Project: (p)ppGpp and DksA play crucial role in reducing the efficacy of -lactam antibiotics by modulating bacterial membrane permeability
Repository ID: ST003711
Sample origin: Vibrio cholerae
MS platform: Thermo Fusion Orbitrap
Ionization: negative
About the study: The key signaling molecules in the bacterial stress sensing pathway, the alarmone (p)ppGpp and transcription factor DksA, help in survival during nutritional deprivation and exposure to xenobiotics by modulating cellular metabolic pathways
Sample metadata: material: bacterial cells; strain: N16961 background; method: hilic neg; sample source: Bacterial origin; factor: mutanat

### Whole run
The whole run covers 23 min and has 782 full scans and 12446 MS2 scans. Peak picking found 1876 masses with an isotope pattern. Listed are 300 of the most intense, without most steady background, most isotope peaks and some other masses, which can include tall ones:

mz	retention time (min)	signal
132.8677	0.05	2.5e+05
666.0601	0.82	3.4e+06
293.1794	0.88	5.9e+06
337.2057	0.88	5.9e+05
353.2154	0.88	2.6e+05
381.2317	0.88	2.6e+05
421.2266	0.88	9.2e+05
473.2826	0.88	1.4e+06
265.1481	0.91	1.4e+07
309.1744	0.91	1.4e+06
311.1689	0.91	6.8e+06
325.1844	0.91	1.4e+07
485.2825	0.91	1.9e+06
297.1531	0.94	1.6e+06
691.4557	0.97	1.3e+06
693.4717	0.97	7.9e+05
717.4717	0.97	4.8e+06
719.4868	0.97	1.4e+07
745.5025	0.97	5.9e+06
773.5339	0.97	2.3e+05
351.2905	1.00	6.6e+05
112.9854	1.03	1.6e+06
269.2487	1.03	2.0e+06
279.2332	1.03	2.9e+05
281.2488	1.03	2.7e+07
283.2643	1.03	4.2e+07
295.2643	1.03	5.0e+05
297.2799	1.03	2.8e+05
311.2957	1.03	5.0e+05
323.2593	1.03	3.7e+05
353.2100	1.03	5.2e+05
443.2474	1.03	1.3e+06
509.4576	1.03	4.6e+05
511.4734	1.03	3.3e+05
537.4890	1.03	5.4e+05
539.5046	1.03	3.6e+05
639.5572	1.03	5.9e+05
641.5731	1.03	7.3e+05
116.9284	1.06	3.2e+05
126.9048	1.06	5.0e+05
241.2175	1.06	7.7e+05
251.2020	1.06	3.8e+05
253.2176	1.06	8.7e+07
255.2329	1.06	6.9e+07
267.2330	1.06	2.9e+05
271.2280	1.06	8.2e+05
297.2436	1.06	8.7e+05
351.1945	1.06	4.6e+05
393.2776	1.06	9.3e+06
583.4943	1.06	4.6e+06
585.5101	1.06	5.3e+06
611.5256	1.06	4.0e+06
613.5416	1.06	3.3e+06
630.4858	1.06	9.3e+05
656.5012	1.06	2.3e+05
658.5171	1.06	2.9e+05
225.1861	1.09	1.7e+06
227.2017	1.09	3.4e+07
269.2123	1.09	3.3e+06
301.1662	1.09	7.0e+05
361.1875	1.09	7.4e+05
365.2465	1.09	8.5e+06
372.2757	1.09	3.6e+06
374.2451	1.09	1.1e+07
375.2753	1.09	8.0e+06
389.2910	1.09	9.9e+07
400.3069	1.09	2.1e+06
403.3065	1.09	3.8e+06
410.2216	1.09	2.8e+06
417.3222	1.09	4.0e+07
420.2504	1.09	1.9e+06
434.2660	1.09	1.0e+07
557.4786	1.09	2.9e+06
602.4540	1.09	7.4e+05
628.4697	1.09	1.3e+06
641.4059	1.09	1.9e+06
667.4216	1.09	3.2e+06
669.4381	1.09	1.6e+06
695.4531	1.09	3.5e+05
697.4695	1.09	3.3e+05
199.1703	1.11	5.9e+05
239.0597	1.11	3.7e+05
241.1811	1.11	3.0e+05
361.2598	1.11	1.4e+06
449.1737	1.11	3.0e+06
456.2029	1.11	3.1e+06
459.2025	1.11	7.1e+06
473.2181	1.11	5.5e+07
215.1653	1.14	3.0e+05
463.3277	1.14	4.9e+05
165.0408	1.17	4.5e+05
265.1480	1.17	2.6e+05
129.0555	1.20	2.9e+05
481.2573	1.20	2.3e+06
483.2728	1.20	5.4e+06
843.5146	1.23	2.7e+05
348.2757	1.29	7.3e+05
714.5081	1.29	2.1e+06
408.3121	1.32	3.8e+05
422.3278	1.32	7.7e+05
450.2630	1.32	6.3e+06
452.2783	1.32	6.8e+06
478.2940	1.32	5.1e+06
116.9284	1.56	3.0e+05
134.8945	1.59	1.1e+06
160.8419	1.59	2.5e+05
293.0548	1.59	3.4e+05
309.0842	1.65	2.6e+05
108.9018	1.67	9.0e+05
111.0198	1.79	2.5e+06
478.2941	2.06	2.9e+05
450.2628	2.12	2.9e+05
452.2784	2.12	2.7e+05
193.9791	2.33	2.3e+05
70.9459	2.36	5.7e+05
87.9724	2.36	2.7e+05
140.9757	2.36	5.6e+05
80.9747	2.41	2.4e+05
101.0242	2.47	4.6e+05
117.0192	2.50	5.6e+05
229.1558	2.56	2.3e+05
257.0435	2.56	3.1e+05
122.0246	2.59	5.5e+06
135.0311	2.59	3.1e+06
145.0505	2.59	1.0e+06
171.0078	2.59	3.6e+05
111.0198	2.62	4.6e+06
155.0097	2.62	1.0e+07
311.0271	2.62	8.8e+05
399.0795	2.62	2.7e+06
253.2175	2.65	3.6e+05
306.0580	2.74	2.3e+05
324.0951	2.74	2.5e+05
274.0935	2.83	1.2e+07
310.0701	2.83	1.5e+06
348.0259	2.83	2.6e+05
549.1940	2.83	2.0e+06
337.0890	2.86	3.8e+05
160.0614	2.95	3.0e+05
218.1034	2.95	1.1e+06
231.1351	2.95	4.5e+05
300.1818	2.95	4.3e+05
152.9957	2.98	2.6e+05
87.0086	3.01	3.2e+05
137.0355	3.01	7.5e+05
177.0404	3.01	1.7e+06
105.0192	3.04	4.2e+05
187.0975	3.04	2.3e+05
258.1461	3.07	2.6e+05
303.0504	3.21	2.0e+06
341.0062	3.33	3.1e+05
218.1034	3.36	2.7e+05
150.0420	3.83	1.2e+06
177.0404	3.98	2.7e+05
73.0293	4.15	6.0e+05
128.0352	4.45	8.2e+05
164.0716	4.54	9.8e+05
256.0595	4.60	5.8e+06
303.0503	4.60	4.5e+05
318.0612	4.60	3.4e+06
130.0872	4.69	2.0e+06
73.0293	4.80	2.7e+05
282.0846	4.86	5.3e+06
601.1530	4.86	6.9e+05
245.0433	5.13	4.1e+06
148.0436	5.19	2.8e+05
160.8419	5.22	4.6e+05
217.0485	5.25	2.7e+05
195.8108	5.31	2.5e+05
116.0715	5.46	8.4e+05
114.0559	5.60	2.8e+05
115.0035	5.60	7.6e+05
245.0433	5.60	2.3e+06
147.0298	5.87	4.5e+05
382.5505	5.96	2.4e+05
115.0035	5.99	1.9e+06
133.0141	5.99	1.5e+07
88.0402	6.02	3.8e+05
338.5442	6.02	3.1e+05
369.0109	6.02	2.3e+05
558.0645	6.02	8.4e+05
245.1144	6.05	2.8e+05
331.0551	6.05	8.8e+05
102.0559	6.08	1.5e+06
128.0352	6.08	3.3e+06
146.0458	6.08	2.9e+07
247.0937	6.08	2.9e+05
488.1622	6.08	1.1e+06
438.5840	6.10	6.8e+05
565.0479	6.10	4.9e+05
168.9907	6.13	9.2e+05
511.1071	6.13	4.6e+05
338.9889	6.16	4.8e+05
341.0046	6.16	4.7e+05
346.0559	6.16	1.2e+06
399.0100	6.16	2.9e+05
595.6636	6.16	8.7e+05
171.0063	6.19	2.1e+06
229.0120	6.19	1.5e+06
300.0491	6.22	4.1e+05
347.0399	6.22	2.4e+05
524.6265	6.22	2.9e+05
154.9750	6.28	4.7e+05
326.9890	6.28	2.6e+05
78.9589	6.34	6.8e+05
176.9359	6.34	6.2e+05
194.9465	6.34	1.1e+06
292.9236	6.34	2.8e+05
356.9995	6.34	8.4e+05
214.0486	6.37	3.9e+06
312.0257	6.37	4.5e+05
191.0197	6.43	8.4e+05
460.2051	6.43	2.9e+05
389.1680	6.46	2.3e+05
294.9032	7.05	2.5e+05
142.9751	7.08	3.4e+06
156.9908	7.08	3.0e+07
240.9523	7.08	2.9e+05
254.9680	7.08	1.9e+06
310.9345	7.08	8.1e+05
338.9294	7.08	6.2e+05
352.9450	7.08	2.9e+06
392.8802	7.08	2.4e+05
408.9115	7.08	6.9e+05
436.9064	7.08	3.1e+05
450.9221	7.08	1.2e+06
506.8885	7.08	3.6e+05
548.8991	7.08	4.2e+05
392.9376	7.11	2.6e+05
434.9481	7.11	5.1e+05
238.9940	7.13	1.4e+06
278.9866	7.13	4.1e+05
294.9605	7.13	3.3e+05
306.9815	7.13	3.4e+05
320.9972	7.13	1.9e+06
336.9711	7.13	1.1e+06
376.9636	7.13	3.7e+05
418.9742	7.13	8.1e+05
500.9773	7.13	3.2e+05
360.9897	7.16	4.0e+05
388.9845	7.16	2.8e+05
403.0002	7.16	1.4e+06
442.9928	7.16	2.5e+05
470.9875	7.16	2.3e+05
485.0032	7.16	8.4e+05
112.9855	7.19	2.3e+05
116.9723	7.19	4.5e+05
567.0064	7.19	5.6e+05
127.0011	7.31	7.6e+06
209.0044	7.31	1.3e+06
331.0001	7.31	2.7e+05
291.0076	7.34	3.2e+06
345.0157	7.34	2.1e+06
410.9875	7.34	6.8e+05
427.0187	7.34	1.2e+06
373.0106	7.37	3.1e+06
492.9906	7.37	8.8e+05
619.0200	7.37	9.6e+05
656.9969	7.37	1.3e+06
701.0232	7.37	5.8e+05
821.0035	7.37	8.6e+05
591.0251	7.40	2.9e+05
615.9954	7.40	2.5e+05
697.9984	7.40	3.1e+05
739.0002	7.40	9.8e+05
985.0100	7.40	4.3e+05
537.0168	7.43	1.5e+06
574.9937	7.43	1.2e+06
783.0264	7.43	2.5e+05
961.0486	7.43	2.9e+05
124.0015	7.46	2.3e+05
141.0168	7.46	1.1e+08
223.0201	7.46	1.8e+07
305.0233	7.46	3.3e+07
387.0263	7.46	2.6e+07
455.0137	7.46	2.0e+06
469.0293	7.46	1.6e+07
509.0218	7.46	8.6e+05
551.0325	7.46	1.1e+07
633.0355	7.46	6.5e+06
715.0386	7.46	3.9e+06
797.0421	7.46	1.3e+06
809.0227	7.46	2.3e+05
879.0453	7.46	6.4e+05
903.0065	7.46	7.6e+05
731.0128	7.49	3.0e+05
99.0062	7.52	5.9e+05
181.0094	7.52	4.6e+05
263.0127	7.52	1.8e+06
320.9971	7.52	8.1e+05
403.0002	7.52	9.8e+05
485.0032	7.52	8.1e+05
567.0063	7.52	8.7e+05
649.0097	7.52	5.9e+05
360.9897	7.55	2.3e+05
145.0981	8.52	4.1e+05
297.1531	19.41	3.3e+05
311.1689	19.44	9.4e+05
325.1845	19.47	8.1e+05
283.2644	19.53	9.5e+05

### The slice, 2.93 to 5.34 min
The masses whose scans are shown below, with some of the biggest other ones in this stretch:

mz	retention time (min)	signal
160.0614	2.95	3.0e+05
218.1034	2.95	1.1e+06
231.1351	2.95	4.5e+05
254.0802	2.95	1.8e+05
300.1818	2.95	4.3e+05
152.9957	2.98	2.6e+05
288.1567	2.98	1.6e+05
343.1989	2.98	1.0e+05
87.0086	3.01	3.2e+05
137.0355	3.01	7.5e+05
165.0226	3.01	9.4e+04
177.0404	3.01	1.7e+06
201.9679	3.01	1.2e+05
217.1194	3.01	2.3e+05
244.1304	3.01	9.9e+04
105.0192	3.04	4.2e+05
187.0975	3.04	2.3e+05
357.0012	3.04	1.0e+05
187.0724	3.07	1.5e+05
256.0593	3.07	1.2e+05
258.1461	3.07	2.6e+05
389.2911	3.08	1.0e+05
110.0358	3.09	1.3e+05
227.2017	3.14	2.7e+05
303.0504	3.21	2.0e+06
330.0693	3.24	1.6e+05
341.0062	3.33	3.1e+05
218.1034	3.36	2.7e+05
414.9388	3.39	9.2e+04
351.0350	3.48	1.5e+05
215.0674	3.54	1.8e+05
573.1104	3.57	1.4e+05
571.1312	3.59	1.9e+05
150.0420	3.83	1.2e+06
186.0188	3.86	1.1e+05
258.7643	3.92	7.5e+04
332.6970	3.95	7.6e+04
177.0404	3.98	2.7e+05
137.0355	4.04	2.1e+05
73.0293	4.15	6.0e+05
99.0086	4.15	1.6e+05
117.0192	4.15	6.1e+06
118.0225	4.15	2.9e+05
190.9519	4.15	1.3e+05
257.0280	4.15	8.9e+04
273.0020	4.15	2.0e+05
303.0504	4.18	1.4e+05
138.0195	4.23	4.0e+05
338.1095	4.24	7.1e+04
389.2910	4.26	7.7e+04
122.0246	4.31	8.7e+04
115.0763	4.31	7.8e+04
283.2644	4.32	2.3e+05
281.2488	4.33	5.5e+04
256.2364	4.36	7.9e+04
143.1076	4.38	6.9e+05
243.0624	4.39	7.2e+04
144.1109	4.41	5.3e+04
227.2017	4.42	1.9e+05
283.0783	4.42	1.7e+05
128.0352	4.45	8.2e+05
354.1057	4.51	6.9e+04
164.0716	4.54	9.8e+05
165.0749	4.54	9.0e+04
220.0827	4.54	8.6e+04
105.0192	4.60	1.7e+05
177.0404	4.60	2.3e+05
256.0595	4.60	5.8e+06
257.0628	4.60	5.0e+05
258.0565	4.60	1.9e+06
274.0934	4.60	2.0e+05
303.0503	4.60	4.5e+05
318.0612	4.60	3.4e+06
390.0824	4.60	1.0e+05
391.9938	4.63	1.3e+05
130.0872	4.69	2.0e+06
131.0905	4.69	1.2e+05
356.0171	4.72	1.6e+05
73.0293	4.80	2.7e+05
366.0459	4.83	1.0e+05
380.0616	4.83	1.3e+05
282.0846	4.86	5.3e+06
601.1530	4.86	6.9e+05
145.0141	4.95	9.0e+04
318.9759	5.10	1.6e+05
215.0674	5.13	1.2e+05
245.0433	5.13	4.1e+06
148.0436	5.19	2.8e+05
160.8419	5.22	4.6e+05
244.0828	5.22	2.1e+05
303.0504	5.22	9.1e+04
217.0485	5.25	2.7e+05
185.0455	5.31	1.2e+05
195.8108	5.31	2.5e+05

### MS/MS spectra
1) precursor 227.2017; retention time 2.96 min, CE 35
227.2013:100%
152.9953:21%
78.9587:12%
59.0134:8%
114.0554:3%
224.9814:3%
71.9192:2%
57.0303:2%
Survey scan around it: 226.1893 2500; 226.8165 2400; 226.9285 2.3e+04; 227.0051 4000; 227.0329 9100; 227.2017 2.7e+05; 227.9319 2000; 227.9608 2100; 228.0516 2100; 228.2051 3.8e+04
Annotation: C14H27O2-; most likely C14H28O2 as [M-H]-. No structure assigned.

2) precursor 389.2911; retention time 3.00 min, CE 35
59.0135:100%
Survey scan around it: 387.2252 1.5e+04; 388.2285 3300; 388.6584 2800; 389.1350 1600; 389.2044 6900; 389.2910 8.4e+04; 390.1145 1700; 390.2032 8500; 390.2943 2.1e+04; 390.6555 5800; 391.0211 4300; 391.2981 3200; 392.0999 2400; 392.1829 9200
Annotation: Best ion formula, uncertain: C21H41O6-.
Fragment ions:
59.0135 C2H3O2-

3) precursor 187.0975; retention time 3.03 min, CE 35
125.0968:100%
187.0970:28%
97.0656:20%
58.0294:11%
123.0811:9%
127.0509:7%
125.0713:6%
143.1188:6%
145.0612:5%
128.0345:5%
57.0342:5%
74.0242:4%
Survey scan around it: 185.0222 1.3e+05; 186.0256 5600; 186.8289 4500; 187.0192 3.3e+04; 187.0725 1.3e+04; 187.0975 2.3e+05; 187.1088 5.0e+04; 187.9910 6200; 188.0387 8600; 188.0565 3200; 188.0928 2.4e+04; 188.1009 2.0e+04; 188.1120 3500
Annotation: Tentatively Azelaic acid, O=C(O)CCCCCCCC(=O)O (C9H16O4, [M-H]-).
Fragment ions:
187.0970 precursor
125.0968 C8H13O- loss of CH2O3
123.0811 C8H11O- loss of CH2O2 + H2O
97.0656 C6H9O- loss of C3H6O3
57.0342 C3H5O-
Ranked candidates for C9H16O4 [M-H]-:
Azelaic acid, O=C(O)CCCCCCCC(=O)O, p=57%
3-ethylheptanedioic acid, CCC(CCCC(=O)O)CC(=O)O, p=11%
other, p=32%

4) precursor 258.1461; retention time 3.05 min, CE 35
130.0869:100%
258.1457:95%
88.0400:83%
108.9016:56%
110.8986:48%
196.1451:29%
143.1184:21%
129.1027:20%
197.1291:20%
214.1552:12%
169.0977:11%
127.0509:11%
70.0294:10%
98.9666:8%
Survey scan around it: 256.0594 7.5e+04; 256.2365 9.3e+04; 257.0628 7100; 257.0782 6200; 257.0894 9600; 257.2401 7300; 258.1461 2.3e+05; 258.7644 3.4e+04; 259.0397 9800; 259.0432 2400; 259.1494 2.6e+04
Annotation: C11H20N3O4-; most likely C11H21N3O4 as [M-H]-. No structure assigned. Class: Carboxylic acids and derivatives.
Fragment ions:
258.1457 precursor
214.1552 C10H20N3O2- loss of CO2
197.1291 C10H17N2O2- loss of CH3NO2
196.1451 C10H18N3O- loss of CH2O3
169.0977 C8H13N2O2- loss of C3H7NO2
143.1184 C7H15N2O-
130.0869 C6H12NO2-
129.1027 C6H13N2O-
127.0509 C5H7N2O2-
88.0400 C3H6NO2-
70.0294 C3H4NO-

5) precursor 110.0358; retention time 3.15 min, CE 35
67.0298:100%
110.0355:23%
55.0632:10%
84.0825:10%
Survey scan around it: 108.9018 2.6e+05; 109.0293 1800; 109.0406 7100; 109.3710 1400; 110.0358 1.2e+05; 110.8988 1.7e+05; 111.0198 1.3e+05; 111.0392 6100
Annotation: C4H4N3O-; most likely C4H5N3O as [M-H]-. No structure assigned.
Fragment ions:
110.0355 precursor
67.0298 C3H3N2- loss of HNCO

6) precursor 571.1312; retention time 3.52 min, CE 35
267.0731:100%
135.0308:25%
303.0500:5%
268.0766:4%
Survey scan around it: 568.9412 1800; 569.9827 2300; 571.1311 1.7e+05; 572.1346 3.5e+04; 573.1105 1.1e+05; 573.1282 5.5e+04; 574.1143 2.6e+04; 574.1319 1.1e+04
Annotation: Composition C20H24ClN8O10-; not identified further. This ion alone may not settle the call.
Fragment ions:
135.0308 C5H3N4O-

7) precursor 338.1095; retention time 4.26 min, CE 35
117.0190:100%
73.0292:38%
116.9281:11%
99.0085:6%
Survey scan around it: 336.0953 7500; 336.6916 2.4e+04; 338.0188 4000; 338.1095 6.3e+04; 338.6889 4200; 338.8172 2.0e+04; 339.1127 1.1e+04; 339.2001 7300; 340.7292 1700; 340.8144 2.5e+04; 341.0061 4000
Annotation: Best ion formula, uncertain: C12H20NO10-.
Fragment ions:
117.0190 C4H5O4-
99.0085 C4H3O3-
73.0292 C3H5O2-

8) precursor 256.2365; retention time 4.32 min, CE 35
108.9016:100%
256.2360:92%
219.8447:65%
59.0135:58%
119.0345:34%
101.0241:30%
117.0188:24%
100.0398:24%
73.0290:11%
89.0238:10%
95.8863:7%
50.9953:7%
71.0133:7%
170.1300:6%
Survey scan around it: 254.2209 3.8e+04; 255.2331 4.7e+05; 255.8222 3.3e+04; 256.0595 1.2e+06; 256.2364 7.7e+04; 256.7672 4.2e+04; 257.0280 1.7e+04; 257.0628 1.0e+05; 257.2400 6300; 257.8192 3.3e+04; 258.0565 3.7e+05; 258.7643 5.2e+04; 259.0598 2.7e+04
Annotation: Best ion formula, uncertain: C16H31O2-. What was isolated is the M+1 isotope of that ion. The spectrum may be mixed.

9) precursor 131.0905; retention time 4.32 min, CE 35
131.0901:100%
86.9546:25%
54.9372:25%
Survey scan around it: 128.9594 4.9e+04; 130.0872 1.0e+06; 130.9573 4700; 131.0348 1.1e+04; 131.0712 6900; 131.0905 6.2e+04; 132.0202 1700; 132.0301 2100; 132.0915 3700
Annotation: Best ion formula, uncertain: C6H12NO2-. What was isolated is the M+1 isotope of that ion.

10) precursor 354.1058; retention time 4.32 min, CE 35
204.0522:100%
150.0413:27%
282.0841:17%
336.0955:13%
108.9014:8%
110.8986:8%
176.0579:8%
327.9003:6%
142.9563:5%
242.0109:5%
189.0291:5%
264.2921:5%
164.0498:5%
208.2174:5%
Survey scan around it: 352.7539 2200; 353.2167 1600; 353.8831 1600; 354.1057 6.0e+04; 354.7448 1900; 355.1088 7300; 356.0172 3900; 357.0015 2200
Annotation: Unassigned.

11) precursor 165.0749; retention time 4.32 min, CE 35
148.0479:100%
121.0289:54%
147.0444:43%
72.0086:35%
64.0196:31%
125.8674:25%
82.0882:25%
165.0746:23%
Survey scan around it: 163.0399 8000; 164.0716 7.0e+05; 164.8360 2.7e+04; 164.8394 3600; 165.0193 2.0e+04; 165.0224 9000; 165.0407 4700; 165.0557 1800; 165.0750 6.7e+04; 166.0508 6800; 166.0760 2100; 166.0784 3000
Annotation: C9H10NO2-; most likely C9H11NO2 as [M-H]-. No structure assigned. What was isolated is the M+1 isotope of that ion. The spectrum may be mixed.

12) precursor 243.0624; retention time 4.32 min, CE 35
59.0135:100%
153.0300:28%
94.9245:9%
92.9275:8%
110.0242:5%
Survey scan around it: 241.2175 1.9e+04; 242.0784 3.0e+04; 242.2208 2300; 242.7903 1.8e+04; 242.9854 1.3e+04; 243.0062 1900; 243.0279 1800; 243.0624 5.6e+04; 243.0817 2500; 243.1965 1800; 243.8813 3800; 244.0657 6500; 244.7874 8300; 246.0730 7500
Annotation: Tentatively Pseudouridine, O=c1[nH]cc(C2OC(CO)C(O)C2O)c(=O)[nH]1 (C9H12N2O6, [M-H]-).
Fragment ions:
153.0300 C6H5N2O3- loss of C3H6O3
110.0242 C5H4NO2-
59.0135 C2H3O2-
Ranked candidates for C9H12N2O6 [M-H]-:
Pseudouridine, O=c1[nH]cc(C2OC(CO)C(O)C2O)c(=O)[nH]1, p=60%
O=c1cc(C2OC(CO)C(O)C2O)[nH]c(=O)[nH]1, p=4%
other, p=36%

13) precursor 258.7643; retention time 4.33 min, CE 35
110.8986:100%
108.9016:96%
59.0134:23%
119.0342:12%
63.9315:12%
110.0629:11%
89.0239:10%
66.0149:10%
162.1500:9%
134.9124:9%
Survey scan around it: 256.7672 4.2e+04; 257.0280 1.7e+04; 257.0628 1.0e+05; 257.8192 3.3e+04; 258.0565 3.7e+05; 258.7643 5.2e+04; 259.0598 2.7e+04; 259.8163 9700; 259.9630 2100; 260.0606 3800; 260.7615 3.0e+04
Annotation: Likely inorganic or metal-containing ion. The spectrum may be mixed.

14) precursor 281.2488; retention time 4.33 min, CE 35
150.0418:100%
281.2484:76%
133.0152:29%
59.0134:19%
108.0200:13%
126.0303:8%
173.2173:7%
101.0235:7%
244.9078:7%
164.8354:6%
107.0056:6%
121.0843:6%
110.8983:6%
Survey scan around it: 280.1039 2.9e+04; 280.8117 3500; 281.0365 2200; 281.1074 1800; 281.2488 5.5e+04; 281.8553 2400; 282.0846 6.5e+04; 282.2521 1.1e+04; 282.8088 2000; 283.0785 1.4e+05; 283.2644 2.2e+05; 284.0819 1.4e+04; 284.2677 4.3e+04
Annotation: Best ion formula, uncertain: C18H33O2-. Some main peaks are unassigned, so the spectrum may be mixed.

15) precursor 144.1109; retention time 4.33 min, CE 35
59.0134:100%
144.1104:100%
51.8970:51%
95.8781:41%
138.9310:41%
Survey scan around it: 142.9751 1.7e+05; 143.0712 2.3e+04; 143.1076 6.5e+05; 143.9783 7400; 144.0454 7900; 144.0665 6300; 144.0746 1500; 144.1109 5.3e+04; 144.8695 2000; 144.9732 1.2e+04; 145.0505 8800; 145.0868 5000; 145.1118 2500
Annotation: Composition C8H15O2-; not identified further. What was isolated is the M+1 isotope of that ion.

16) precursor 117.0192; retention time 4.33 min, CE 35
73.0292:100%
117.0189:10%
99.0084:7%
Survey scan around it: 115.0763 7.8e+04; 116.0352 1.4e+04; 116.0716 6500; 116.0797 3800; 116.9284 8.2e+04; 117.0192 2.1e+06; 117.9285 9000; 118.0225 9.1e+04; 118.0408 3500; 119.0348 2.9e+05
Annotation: Likely Succinic acid, O=C(O)CCC(=O)O (C4H6O4, [M-H]-).
Fragment ions:
117.0189 precursor
99.0084 C4H3O3- loss of H2O
73.0292 C3H5O2- loss of CO2
Ranked candidates for C4H6O4 [M-H]-:
Succinic acid, O=C(O)CCC(=O)O, p=72%
other, p=28%

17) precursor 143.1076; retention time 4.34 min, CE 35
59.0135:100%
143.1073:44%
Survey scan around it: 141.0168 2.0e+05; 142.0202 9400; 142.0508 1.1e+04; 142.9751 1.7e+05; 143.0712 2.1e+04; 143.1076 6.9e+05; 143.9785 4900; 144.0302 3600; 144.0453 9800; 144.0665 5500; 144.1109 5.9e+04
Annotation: C8H15O2-; most likely C8H16O2 as [M-H]-. No structure assigned.
Fragment ions:
143.1073 precursor
59.0135 C2H3O2- loss of C6H12
Ranked candidates for C8H16O2 [M-H]-:
Hexyl acetate, CCCCCCOC(C)=O, p=25%
other, p=75%

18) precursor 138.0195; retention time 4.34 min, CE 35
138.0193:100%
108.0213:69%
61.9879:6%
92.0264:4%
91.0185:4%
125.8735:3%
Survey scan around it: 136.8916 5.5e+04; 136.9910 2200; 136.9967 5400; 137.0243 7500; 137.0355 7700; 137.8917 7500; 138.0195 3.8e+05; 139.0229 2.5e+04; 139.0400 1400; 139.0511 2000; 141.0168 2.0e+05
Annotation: Composition C6H4NO3-; not identified further.

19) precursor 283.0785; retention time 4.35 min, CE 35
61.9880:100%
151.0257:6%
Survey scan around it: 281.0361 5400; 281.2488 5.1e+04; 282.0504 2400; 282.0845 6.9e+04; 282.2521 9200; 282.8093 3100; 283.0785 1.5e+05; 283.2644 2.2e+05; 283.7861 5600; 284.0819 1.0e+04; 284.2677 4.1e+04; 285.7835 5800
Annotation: Best ion formula, uncertain: C8H15N2O9-. This scan alone may not settle the call. The spectrum may be mixed.

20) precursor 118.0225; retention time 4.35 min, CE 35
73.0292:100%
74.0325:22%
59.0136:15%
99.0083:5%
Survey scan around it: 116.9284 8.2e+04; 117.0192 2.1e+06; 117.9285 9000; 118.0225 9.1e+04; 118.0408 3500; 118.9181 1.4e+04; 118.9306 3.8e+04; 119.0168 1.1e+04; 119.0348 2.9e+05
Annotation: Best ion formula, uncertain: C4H5O4-. What was isolated is the M+1 isotope of that ion.

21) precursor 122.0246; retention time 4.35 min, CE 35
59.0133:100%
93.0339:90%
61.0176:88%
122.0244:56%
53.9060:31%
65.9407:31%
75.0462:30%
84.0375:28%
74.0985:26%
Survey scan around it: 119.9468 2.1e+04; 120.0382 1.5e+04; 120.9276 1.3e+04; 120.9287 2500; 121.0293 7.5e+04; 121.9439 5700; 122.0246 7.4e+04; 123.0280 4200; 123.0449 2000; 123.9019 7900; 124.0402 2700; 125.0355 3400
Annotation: Best ion formula, uncertain: C6H4NO2-.

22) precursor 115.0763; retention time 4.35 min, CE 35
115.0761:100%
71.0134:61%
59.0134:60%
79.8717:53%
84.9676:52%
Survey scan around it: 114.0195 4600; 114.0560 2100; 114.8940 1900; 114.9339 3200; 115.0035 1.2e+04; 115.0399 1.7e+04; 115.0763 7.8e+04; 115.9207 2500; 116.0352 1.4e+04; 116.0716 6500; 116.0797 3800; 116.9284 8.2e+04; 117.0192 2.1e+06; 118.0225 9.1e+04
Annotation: C6H11O2-; most likely C6H12O2 as [M-H]-. No structure assigned.
Fragment ions:
115.0761 precursor
71.0134 C3H3O2- loss of C3H8
59.0134 C2H3O2- loss of C4H8

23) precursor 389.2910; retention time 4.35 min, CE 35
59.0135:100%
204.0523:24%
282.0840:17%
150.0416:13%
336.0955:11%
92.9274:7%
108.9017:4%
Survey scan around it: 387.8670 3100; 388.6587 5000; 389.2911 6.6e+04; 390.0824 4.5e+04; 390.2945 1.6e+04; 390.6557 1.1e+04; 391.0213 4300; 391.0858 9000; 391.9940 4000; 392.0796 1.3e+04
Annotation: Best ion formula, uncertain: C21H41O6-.
Fragment ions:
59.0135 C2H3O2-

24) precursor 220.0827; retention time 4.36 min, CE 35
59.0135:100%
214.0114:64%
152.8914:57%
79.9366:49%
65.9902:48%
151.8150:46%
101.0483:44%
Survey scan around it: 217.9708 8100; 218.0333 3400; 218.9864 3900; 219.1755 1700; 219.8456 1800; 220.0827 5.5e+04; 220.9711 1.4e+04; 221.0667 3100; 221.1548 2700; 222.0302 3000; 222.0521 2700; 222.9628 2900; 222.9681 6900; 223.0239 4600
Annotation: Composition C8H14NO6-; not identified further. Some main peaks are unassigned, so the spectrum may be mixed.

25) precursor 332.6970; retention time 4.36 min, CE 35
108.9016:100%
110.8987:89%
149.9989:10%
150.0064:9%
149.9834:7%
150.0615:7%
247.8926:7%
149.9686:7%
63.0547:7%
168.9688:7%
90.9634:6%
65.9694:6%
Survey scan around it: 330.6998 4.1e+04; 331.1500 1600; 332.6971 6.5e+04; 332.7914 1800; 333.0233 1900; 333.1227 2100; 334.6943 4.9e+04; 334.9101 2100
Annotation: Likely inorganic or metal-containing ion.

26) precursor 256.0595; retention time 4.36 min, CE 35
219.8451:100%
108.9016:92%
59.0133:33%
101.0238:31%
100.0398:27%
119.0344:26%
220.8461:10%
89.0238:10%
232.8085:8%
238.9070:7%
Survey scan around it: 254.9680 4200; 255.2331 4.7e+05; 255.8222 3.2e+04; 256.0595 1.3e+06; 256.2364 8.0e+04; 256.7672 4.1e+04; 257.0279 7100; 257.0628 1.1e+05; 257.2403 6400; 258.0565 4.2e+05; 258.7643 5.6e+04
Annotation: C8H15ClNO6-; most likely C8H15NO6 as [M+Cl]-. No structure assigned.

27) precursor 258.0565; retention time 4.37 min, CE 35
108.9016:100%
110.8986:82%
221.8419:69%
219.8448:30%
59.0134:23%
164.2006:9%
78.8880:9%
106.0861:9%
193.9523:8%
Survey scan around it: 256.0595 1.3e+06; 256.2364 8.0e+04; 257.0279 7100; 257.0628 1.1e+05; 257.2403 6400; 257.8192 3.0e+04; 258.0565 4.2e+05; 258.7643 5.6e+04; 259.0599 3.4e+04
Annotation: Composition C8H15ClNO6-; not identified further. What was isolated is the M+2 isotope of that ion.

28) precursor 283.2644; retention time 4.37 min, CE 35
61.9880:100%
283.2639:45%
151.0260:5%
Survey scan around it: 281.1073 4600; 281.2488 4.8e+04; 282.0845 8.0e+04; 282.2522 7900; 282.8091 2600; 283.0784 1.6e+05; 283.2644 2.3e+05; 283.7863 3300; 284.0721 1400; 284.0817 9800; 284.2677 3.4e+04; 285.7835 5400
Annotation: Best ion formula, uncertain: C18H35O2-. Some main peaks are unassigned, so the spectrum may be mixed.

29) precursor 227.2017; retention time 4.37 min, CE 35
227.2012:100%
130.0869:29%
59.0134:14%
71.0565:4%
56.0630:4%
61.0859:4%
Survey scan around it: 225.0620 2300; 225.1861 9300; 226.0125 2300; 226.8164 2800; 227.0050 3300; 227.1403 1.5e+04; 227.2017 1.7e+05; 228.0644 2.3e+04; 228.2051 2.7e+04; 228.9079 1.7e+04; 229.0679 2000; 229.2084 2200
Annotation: Best ion formula, uncertain: C14H27O2-.

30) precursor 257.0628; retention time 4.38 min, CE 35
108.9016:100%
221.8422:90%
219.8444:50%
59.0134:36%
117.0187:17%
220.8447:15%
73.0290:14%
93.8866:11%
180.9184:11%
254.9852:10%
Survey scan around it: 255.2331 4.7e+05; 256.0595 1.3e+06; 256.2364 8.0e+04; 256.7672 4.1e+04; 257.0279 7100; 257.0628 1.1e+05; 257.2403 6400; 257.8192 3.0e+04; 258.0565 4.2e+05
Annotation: Composition C8H15ClNO6-; not identified further. What was isolated is the M+1 isotope of that ion.

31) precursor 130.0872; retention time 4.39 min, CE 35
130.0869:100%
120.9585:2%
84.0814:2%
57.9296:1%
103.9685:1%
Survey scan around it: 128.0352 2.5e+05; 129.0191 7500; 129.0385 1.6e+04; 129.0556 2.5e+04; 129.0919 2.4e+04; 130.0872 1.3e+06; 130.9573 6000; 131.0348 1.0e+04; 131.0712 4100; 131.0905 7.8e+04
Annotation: Composition C6H12NO2-; not identified further.

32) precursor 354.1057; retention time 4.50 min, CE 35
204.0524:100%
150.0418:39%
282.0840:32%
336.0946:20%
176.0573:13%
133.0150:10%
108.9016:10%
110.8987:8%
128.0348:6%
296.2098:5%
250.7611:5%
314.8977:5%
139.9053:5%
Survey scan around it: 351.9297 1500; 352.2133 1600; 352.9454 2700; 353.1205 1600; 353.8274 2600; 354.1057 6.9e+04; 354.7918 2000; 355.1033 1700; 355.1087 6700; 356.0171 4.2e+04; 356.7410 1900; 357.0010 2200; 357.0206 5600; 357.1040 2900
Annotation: Composition C13H16N5O7-; not identified further.
Fragment ions:
336.0946 C13H14N5O6- loss of H2O
282.0840 C10H12N5O5- loss of C3H4O2
204.0524 C8H6N5O2-
176.0573 C7H6N5O-
150.0418 C5H4N5O-
128.0348 C5H6NO3-

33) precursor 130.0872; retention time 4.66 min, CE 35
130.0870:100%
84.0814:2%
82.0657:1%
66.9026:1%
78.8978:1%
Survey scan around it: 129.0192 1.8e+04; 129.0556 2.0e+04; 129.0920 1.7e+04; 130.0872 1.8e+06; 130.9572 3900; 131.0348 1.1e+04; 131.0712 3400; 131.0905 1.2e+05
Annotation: Composition C6H12NO2-; not identified further.
Fragment ions:
130.0870 precursor
84.0814 C5H10N- loss of CH2O2
82.0657 C5H8N- loss of CH4O2

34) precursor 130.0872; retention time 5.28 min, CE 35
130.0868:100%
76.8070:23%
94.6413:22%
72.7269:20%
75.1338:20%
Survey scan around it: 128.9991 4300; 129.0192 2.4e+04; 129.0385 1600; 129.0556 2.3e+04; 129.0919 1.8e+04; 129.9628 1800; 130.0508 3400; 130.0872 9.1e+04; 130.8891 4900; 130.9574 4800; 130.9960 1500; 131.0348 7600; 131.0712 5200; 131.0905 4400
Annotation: Best ion formula, uncertain: C6H12NO2-. This scan alone may not settle the call.

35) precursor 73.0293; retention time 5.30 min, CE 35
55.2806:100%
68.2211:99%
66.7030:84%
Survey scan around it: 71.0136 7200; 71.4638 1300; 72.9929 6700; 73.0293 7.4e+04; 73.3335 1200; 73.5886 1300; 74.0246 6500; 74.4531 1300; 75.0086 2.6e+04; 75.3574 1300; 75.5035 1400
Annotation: Best ion formula, uncertain: C3H5O2-. Possibly formed in the source. Some main peaks are unassigned, so the spectrum may be mixed.

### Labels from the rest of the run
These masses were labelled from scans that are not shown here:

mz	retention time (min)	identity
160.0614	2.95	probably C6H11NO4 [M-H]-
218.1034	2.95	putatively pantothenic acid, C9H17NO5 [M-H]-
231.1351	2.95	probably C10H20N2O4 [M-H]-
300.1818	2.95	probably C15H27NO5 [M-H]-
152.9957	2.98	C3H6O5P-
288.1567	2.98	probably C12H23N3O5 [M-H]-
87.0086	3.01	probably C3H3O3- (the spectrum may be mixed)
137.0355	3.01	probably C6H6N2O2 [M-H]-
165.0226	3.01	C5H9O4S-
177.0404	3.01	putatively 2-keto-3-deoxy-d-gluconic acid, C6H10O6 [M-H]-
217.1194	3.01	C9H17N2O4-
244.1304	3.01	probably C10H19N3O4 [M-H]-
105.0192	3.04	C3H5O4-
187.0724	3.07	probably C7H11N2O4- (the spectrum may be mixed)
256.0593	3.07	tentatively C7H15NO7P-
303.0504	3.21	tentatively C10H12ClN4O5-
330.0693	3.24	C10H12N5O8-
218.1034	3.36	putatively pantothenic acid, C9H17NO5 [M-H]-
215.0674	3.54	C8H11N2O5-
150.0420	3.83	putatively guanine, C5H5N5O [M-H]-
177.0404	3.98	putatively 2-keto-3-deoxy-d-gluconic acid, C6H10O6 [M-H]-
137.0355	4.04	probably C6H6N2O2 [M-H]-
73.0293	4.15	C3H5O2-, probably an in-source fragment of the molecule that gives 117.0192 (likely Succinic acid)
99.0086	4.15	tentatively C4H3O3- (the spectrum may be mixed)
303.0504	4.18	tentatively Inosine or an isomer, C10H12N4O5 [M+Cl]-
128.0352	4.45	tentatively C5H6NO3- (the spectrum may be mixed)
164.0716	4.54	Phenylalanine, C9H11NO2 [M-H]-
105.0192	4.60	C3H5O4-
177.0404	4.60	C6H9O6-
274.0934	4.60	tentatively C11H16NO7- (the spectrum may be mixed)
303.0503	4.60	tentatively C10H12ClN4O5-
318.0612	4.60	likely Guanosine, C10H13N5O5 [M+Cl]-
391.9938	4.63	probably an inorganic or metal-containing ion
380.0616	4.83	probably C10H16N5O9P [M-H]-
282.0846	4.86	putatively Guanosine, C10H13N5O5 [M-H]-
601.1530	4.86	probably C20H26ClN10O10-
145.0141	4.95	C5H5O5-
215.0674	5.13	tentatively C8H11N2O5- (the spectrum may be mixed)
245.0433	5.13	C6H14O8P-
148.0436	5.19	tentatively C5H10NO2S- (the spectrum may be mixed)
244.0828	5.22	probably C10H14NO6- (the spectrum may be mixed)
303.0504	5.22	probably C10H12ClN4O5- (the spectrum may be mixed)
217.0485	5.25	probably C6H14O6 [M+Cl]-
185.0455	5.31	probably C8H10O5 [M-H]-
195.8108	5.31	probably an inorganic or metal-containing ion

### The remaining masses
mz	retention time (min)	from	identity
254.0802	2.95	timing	probably [M+Cl]- of the molecule that gives 218.1034 (putatively pantothenic acid)
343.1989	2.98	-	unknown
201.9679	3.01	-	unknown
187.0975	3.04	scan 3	tentatively Azelaic acid, C9H16O4 [M-H]-
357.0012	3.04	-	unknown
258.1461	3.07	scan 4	probably C11H21N3O4 [M-H]-
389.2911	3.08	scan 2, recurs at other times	tentatively C21H41O6- (perhaps background, or a peak's tail)
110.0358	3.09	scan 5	probably C4H5N3O [M-H]-
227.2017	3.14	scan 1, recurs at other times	probably C14H28O2 [M-H]- (perhaps background, or a peak's tail)
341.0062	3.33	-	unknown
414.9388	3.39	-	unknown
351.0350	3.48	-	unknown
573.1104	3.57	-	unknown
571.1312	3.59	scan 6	probably C20H24ClN8O10-
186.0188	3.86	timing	probably [M+Cl]- of the molecule that gives 150.0420 (putatively guanine)
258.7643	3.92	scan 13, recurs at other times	probably an inorganic or metal-containing ion (perhaps background, or a peak's tail)
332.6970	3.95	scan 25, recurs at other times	probably an inorganic or metal-containing ion (perhaps background, or a peak's tail)
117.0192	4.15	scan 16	likely Succinic acid, C4H6O4 [M-H]-
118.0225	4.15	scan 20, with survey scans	probably an isotope peak of 117.0192
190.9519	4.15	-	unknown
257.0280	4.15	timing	probably [2M+Na-2H]- of the molecule that gives 117.0192 (likely Succinic acid)
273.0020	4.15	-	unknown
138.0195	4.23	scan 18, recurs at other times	probably C6H4NO3- (perhaps background, or a peak's tail)
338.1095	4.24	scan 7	tentatively C12H20NO10-
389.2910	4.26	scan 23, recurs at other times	tentatively C21H41O6- (perhaps background, or a peak's tail)
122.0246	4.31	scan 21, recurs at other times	tentatively C6H4NO2- (perhaps background, or a peak's tail)
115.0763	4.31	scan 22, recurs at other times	probably C6H12O2 [M-H]- (perhaps background, or a peak's tail)
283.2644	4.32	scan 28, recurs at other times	tentatively C18H35O2- (the spectrum may be mixed) (perhaps background, or a peak's tail)
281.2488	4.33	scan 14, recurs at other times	tentatively C18H33O2- (the spectrum may be mixed) (perhaps background, or a peak's tail)
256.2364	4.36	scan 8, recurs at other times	perhaps an isotope peak of C16H31O2- (perhaps background, or a peak's tail)
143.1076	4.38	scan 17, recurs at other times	probably C8H16O2 [M-H]- (perhaps background, or a peak's tail)
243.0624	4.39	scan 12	tentatively Pseudouridine, C9H12N2O6 [M-H]-
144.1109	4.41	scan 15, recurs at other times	perhaps an isotope peak of C8H15O2- (perhaps background, or a peak's tail)
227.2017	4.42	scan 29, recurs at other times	tentatively C14H27O2- (perhaps background, or a peak's tail)
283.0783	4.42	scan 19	tentatively C8H15N2O9- (the spectrum may be mixed)
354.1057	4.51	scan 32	C13H16N5O7-
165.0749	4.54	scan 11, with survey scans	probably an isotope peak of 164.0716
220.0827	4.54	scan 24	probably C8H14NO6- (the spectrum may be mixed)
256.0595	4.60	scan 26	probably C8H15NO6 [M+Cl]-
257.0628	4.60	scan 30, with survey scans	probably an isotope peak of 256.0595
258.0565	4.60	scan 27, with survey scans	probably an isotope peak of 256.0595
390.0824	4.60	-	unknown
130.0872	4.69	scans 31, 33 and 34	probably C6H12NO2-
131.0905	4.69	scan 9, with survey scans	probably an isotope peak of 130.0872
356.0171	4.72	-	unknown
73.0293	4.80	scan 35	tentatively C3H5O2- (the spectrum may be mixed)
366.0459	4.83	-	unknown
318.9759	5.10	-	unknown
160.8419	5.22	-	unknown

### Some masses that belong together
- At 2.95 min, 2 masses probably come from one molecule, putatively pantothenic acid (C9H17NO5): 218.1034 [M-H]- and 254.0802 [M+Cl]-.
- At 3.83 min, 2 masses probably come from one molecule, putatively guanine (C5H5N5O): 150.0420 [M-H]- and 186.0188 [M+Cl]-.
- At 4.15 min, 3 masses probably come from one molecule, likely Succinic acid (C4H6O4): 117.0192 [M-H]-, 257.0280 [2M+Na-2H]- and 73.0293 fragment.